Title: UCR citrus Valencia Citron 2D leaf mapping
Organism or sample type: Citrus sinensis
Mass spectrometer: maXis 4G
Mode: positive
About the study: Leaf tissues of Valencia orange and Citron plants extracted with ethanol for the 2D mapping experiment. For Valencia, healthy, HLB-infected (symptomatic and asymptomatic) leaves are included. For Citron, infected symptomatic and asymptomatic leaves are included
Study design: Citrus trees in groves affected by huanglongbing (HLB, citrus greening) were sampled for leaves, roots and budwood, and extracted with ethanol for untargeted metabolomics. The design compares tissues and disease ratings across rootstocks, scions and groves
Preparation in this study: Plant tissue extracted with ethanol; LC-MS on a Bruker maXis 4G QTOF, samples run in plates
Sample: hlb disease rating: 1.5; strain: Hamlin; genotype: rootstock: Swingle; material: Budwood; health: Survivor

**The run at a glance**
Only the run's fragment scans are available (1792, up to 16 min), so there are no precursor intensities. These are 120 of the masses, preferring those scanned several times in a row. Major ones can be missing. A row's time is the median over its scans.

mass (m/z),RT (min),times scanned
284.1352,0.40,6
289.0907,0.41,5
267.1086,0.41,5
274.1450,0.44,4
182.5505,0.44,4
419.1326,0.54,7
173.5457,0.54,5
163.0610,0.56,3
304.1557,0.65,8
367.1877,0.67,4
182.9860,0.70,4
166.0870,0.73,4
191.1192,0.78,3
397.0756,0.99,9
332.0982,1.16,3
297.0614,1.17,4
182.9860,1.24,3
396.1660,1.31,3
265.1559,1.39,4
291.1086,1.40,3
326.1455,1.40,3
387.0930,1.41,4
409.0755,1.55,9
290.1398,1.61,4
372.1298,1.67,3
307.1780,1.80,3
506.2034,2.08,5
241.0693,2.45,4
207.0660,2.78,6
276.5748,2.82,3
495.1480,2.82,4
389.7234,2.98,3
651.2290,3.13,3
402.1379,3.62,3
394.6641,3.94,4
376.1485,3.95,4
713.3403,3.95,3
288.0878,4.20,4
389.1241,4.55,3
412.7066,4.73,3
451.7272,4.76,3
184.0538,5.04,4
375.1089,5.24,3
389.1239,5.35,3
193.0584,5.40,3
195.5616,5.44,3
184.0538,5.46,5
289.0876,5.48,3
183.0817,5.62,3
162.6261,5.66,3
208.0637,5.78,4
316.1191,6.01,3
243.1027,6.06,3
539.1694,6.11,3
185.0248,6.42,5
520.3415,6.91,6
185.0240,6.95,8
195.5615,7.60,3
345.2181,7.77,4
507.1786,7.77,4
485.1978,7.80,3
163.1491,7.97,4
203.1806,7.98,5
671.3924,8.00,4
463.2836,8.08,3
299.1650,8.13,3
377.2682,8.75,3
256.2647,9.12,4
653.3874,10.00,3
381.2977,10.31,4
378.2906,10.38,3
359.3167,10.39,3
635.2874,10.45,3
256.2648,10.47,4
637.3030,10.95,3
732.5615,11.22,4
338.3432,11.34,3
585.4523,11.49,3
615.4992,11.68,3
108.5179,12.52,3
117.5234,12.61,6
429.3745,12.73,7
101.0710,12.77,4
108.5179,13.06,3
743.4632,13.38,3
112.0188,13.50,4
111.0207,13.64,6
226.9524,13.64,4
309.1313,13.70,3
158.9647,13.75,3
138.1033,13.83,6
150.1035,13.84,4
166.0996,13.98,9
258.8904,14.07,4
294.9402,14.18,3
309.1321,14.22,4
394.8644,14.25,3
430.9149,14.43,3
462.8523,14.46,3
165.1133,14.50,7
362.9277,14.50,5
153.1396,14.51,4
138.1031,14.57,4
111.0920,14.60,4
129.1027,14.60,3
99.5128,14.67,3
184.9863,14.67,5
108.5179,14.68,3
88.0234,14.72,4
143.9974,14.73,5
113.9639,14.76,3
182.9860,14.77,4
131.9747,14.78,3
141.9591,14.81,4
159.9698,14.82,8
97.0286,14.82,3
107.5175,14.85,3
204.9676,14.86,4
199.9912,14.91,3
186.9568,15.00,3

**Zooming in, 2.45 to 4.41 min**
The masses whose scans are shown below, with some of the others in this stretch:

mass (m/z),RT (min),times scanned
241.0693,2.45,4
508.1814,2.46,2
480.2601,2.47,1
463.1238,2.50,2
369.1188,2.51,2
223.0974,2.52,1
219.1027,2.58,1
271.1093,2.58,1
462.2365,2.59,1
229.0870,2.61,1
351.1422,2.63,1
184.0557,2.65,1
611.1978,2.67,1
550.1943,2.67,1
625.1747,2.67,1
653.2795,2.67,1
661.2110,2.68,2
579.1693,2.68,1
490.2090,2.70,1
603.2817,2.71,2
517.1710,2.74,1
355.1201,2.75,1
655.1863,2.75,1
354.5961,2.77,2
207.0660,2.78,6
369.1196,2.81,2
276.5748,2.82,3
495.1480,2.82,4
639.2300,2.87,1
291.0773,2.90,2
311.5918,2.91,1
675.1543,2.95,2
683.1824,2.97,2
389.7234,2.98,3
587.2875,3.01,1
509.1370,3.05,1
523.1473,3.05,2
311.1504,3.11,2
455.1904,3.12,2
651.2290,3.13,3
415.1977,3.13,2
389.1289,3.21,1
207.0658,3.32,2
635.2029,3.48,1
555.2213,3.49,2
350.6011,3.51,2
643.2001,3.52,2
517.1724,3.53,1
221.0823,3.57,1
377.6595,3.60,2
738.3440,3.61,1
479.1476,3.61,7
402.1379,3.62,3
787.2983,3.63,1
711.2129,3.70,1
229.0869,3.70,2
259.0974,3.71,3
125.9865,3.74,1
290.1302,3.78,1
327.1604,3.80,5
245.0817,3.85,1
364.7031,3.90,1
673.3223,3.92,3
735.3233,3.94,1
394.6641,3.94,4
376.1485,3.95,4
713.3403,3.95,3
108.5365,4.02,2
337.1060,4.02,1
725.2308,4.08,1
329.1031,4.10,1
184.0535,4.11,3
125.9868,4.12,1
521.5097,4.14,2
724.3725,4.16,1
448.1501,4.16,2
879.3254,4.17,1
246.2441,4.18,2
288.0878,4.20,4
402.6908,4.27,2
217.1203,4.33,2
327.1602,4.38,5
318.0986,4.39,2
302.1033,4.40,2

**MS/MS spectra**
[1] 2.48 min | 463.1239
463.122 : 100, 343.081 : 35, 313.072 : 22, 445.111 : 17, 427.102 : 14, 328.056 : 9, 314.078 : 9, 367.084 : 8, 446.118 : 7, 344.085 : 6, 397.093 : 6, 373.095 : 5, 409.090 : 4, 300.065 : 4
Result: Composition C22H23O11+; not identified further.

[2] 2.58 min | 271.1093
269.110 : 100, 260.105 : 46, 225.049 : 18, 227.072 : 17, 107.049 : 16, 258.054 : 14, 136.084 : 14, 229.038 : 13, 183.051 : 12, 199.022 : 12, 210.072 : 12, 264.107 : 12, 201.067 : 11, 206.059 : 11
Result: Tentative composition C15H20KO2+. Another ion of the same compound would help confirm this. Some main peaks are unassigned, so the spectrum may be mixed.

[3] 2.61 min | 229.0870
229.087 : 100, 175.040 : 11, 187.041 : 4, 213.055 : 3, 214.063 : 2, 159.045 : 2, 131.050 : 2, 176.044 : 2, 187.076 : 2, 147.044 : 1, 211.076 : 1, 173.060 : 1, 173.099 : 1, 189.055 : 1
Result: Composition C14H13O3+; not identified further. May be an in-source fragment.

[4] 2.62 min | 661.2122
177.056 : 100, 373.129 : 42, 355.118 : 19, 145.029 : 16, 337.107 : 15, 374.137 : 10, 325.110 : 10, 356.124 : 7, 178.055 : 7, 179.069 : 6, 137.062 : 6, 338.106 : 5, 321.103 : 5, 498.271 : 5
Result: Composition C32H37O15+; not identified further.

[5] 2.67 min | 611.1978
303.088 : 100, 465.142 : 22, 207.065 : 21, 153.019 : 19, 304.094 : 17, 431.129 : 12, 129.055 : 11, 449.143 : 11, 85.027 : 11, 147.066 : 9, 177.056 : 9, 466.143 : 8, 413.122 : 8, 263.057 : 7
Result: C28H34O15, [M+H]+: Hesperidin or an isomer (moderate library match). COc1ccc(C2CC(=O)c3c(O)cc(OC4OC(COC5OC(C)C(O)C(O)C5O)C(O)C(O)C4O)cc3O2)cc1O Ambiguous: 7-[(2-O-alpha-L-Rhamnopyranosyl-beta-D-glucopyranosyl)oxy]-4',5-dihydroxy-3'-methoxyflavanone (COc1cc(C2CC(=O)c3c(O)cc(OC4OC(CO)C(O)C(O)C4OC4OC(C)C(O)C(O)C4O)cc3O2)ccc1O) fits too.

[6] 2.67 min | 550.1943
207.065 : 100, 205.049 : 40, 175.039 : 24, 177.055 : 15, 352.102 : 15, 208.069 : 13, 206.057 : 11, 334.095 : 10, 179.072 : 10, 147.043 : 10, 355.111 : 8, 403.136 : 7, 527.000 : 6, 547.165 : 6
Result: Likely formula C26H31NO12 ([M+H]+, ion C26H32NO12+).
Possible structures for C26H31NO12 [M+H]+ (probability):
  COc1cc(C(O)C(CO)Oc2c(OC)cc(C=CC(=O)NC(CCC(=O)O)C(=O)O)cc2OC)ccc1O (in silico) 0.15
  not listed 0.85

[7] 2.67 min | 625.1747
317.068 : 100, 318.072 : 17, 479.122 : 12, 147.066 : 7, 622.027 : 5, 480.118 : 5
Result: Neutral formula C28H32O16 ([M+H]+); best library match isorhamnetin-3-O-rutinoside, SMILES COc1cc(-c2oc3cc(O)cc(O)c3c(=O)c2OC2OC(COC3OC(C)C(O)C(O)C3O)C(O)C(O)C2O)ccc1O. No standard was run, so an isomer is possible.

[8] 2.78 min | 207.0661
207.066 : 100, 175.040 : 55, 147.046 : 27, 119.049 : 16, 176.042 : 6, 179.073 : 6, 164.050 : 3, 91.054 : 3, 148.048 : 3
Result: Composition C11H11O4+; not identified further. Likely class: Cinnamic acids and derivatives.

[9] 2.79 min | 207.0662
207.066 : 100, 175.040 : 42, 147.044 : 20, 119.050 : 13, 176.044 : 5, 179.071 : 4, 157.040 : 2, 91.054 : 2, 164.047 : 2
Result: Composition C11H11O4+; not identified further. Likely class: Cinnamic acids and derivatives.

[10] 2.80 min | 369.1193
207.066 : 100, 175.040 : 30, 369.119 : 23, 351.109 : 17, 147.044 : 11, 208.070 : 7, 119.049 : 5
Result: Composition C17H21O9+; not identified further.

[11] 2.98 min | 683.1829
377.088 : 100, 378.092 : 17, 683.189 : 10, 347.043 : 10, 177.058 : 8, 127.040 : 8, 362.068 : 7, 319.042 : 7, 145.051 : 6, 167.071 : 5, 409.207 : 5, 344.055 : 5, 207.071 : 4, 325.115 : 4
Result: Likely formula C30H34O18 ([M+H]+, ion C30H35O18+).

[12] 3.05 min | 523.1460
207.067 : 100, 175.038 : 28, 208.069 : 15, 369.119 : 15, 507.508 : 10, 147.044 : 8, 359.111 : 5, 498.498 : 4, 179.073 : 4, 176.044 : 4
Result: Likely formula C24H26O13 ([M+H]+, ion C24H27O13+). Likely class: Organooxygen compounds.

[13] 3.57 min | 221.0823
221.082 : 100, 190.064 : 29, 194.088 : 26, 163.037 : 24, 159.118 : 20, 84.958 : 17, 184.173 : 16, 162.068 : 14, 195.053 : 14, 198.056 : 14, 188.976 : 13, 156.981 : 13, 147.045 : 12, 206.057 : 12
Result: Composition C12H13O4+; not identified further. A better scan would help confirm this.

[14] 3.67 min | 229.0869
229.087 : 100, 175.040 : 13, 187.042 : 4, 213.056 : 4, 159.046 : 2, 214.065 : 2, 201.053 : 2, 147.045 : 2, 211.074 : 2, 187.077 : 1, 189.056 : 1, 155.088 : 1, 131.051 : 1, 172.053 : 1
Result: Likely formula C14H12O3 ([M+H]+, ion C14H13O3+).
Possible structures for C14H12O3 [M+H]+ (probability):
  Seselin, CC1(C)C=Cc2c(ccc3ccc(=O)oc23)O1 0.19
  Xanthyletin, CC1(C)C=Cc2cc3ccc(=O)oc3cc2O1 0.11
  not listed 0.70

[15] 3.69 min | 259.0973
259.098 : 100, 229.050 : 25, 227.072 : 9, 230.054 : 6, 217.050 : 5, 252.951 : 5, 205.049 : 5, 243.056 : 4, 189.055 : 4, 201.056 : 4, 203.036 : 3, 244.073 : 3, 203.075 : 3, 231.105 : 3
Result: Mass differences fit CH4O to 227.072, C3H6 to 217.050, C4H8 to 203.036. Composition C15H15O4+; not identified further. A better scan would help confirm this.
Possible structures for C15H14O4 [M+H]+ (probability):
  Xanthoxyletin, COc1c2c(cc3oc(=O)ccc13)OC(C)(C)C=C2 0.17
  Alloxanthoxyletin, COc1cc2oc(=O)ccc2c2c1C=CC(C)(C)O2 0.11
  5-Methoxyseselin, COc1cc2c(c3oc(=O)ccc13)C=CC(C)(C)O2 0.07
  5-methoxy-2,2-dimethylpyrano[3,2-h]chromen-9-one, COc1cc2ccc(=O)oc2c2c1C=CC(C)(C)O2 0.07
  4-methoxy-8,8-dimethylpyrano[2,3-f]chromen-2-one, COc1cc(=O)oc2c3c(ccc12)OC(C)(C)C=C3 0.04
  not listed 0.54

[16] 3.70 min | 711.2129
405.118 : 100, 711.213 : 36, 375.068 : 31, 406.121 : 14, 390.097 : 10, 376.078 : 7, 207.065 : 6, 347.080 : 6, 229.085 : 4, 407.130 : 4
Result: Likely formula C32H38O18 ([M+H]+, ion C32H39O18+).

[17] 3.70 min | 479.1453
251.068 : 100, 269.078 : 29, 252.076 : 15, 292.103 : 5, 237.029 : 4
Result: Composition C28H24NaO6+; not identified further.

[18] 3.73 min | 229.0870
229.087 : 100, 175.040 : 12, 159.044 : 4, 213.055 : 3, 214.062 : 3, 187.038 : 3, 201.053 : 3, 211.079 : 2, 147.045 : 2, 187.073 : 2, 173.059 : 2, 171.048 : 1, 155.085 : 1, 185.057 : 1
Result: Composition C14H13O3+; not identified further.

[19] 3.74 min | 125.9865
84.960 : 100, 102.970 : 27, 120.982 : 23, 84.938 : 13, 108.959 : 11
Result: Reads as calcium adduct ion (CaC3H4NO2+). A better scan would help confirm this.

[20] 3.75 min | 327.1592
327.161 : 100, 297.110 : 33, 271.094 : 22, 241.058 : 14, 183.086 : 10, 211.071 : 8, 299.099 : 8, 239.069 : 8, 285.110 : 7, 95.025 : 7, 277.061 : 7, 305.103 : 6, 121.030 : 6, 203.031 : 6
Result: Mass differences fit C3H6 to 285.110. Tentative composition C20H23O4+.

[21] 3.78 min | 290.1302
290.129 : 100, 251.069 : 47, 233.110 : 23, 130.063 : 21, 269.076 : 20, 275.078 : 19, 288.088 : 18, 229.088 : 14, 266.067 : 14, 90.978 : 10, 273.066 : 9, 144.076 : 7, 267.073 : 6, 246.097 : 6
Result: Composition C18H16N3O+; not identified further. A better scan would help confirm this. Some main peaks are unassigned, so the spectrum may be mixed.

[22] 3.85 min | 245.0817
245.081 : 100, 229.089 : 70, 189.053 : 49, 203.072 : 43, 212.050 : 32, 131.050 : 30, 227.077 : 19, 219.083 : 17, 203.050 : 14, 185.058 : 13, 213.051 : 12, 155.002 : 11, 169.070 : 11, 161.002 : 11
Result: Mass differences fit C2H2O to 203.072. Likely formula C14H12O4 ([M+H]+, ion C14H13O4+).

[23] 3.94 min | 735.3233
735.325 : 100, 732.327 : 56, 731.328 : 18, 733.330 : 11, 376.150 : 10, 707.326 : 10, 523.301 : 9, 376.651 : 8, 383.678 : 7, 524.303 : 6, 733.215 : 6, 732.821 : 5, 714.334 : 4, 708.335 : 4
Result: Mass differences fit CO to 707.326. Tentative composition C37H44N8NaO7+. A better scan would help confirm this.

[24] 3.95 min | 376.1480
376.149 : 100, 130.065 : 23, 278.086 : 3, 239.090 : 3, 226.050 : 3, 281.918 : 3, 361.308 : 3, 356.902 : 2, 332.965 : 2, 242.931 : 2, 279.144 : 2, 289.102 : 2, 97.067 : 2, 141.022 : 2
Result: Tentative composition C22H22N3OS+. A better scan would help confirm this.

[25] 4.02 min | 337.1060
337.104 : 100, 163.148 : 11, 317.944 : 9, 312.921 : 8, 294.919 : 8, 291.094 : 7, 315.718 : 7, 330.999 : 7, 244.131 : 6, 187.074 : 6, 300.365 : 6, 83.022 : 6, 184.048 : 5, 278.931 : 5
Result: Tentative composition C18H18NaO5+. A better scan would help confirm this.

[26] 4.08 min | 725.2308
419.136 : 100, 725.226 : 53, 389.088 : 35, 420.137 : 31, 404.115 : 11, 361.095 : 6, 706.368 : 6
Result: Tentatively Natsudaidain 3-(4-O-3-hydroxy-3-methylglutaroylglucoside), COc1ccc(-c2oc3c(OC)c(OC)c(OC)c(OC)c3c(=O)c2OC2OC(CO)C(OC(=O)CC(C)(O)CC(=O)O)C(O)C2O)cc1OC or a related isomer (C33H40O18, [M+H]+).
Possible structures for C33H40O18 [M+H]+ (probability):
  Natsudaidain 3-(4-O-3-hydroxy-3-methylglutaroylglucoside), COc1ccc(-c2oc3c(OC)c(OC)c(OC)c(OC)c3c(=O)c2OC2OC(CO)C(OC(=O)CC(C)(O)CC(=O)O)C(O)C2O)cc1OC 0.43
  COc1ccc(-c2oc3c(OC)c(OC)c(OC)c(OC)c3c(=O)c2OC2OC(COC(=O)CC(C)(O)CC(=O)O)C(O)C(O)C2O)cc1OC 0.36
  not listed 0.21

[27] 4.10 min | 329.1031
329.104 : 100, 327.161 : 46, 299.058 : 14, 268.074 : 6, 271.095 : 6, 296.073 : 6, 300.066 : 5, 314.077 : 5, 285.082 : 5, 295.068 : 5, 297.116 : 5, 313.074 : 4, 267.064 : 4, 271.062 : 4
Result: Likely formula C18H16O6 ([M+H]+, ion C18H17O6+).

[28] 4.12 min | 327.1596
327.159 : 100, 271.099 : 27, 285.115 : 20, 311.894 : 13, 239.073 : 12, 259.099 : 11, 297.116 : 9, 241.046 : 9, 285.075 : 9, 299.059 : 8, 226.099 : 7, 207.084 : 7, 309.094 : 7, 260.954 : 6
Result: Mass differences fit C5H8 to 259.099. Tentative composition C20H23O4+.

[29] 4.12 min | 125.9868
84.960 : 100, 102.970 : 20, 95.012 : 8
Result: Reads as inorganic or metal-containing ion.

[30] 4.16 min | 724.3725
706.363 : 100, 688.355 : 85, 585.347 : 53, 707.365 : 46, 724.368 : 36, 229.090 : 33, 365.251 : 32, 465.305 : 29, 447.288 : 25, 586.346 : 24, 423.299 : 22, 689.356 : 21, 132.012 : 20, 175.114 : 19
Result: Mass differences fit H2O to 706.363, 2 H2O to 688.355.

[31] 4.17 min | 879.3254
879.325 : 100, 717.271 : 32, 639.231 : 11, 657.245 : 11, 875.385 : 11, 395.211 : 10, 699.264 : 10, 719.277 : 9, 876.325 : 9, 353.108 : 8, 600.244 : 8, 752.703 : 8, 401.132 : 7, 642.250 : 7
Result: Mass differences fit C6H10O5 to 717.271, C6H12O6 to 699.264.

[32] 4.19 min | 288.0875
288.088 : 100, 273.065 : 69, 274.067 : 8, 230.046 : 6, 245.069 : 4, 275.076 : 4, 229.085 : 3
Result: Likely formula C15H13NO5 ([M+H]+, ion C15H14NO5+).

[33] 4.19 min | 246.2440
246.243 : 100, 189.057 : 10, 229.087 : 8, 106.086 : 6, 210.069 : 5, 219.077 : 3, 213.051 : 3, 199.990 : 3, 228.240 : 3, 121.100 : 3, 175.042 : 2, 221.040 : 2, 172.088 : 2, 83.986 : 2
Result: Tentative composition C14H32NO2+. A better scan would help confirm this.

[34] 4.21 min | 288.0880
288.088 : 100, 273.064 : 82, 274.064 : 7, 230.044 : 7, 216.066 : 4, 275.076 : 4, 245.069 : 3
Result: Likely formula C15H13NO5 ([M+H]+, ion C15H14NO5+).

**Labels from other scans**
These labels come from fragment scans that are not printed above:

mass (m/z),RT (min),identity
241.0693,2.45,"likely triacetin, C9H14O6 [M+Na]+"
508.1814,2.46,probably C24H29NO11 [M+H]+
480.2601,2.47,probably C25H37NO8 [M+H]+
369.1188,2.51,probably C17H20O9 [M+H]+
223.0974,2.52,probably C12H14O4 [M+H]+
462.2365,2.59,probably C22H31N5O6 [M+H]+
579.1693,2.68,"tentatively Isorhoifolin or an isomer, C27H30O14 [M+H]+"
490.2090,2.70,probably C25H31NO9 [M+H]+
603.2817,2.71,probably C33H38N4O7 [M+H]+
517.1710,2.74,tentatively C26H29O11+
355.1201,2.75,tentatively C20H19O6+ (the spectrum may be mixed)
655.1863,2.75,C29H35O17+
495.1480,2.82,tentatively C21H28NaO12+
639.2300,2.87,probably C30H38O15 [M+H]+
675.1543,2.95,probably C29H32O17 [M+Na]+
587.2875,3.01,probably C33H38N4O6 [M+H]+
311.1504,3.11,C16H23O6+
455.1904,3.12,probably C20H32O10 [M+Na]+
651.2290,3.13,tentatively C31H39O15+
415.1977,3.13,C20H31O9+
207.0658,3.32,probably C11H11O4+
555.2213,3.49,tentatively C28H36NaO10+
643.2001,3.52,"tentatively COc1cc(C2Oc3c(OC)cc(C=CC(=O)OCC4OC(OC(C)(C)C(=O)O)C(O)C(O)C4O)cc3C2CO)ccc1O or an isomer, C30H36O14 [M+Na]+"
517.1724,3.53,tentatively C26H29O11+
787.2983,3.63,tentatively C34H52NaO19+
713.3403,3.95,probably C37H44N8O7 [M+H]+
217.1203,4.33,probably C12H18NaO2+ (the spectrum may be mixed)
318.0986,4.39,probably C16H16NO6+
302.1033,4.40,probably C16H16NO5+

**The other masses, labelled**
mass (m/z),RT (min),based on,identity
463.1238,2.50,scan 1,C22H23O11+
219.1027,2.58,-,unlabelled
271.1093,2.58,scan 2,tentatively C15H20KO2+ (the spectrum may be mixed)
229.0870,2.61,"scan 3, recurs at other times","C14H13O3+ (perhaps background, or a peak's tail)"
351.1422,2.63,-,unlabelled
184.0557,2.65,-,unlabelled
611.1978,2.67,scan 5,"tentatively Hesperidin or an isomer, C28H34O15 [M+H]+"
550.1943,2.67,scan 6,probably C26H31NO12 [M+H]+
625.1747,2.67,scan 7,"putatively isorhamnetin-3-O-rutinoside or an isomer, C28H32O16 [M+H]+"
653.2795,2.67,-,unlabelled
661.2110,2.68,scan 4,C32H37O15+
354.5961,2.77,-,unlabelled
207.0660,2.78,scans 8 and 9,C11H11O4+
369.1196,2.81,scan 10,C17H21O9+
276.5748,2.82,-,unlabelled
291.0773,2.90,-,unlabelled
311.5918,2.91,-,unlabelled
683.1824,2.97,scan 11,probably C30H34O18 [M+H]+
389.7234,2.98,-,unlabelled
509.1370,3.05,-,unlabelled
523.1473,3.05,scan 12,probably C24H26O13 [M+H]+
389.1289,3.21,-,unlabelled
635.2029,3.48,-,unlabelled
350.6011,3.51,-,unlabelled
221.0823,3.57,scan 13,probably C12H13O4+
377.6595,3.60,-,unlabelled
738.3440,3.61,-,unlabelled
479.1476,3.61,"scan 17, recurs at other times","C28H24NaO6+ (perhaps background, or a peak's tail)"
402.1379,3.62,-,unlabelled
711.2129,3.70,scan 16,probably C32H38O18 [M+H]+
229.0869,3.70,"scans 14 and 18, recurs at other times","probably C14H12O3 [M+H]+ (perhaps background, or a peak's tail)"
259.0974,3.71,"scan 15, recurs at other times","probably C15H15O4+ (perhaps background, or a peak's tail)"
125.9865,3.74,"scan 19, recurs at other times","probably a calcium adduct ion (perhaps background, or a peak's tail)"
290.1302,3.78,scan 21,probably C18H16N3O+ (the spectrum may be mixed)
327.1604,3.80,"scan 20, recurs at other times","tentatively C20H23O4+ (perhaps background, or a peak's tail)"
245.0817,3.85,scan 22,probably C14H12O4 [M+H]+
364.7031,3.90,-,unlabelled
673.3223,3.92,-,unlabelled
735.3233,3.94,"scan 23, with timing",probably [M+Na]+ of the molecule that gives 713.3403 (C37H44N8O7)
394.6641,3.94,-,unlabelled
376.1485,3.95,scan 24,tentatively C22H22N3OS+
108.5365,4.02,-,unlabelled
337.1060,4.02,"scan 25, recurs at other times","tentatively C18H18NaO5+ (perhaps background, or a peak's tail)"
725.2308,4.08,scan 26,"tentatively Natsudaidain 3-(4-O-3-hydroxy-3-methylglutaroylglucoside) or an isomer, C33H40O18 [M+H]+"
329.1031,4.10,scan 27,probably C18H16O6 [M+H]+
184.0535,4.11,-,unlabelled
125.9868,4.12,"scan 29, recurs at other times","probably an inorganic or metal-containing ion (perhaps background, or a peak's tail)"
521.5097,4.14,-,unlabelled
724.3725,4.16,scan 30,unlabelled
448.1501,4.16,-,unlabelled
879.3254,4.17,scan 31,unlabelled
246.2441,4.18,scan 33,tentatively C14H32NO2+
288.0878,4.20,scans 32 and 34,probably C15H13NO5 [M+H]+
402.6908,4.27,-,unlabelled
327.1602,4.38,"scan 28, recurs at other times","tentatively C20H23O4+ (perhaps background, or a peak's tail)"

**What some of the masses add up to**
- At 3.95 min, 2 masses probably come from one molecule, C37H44N8O7: 713.3403 [M+H]+ and 735.3233 [M+Na]+.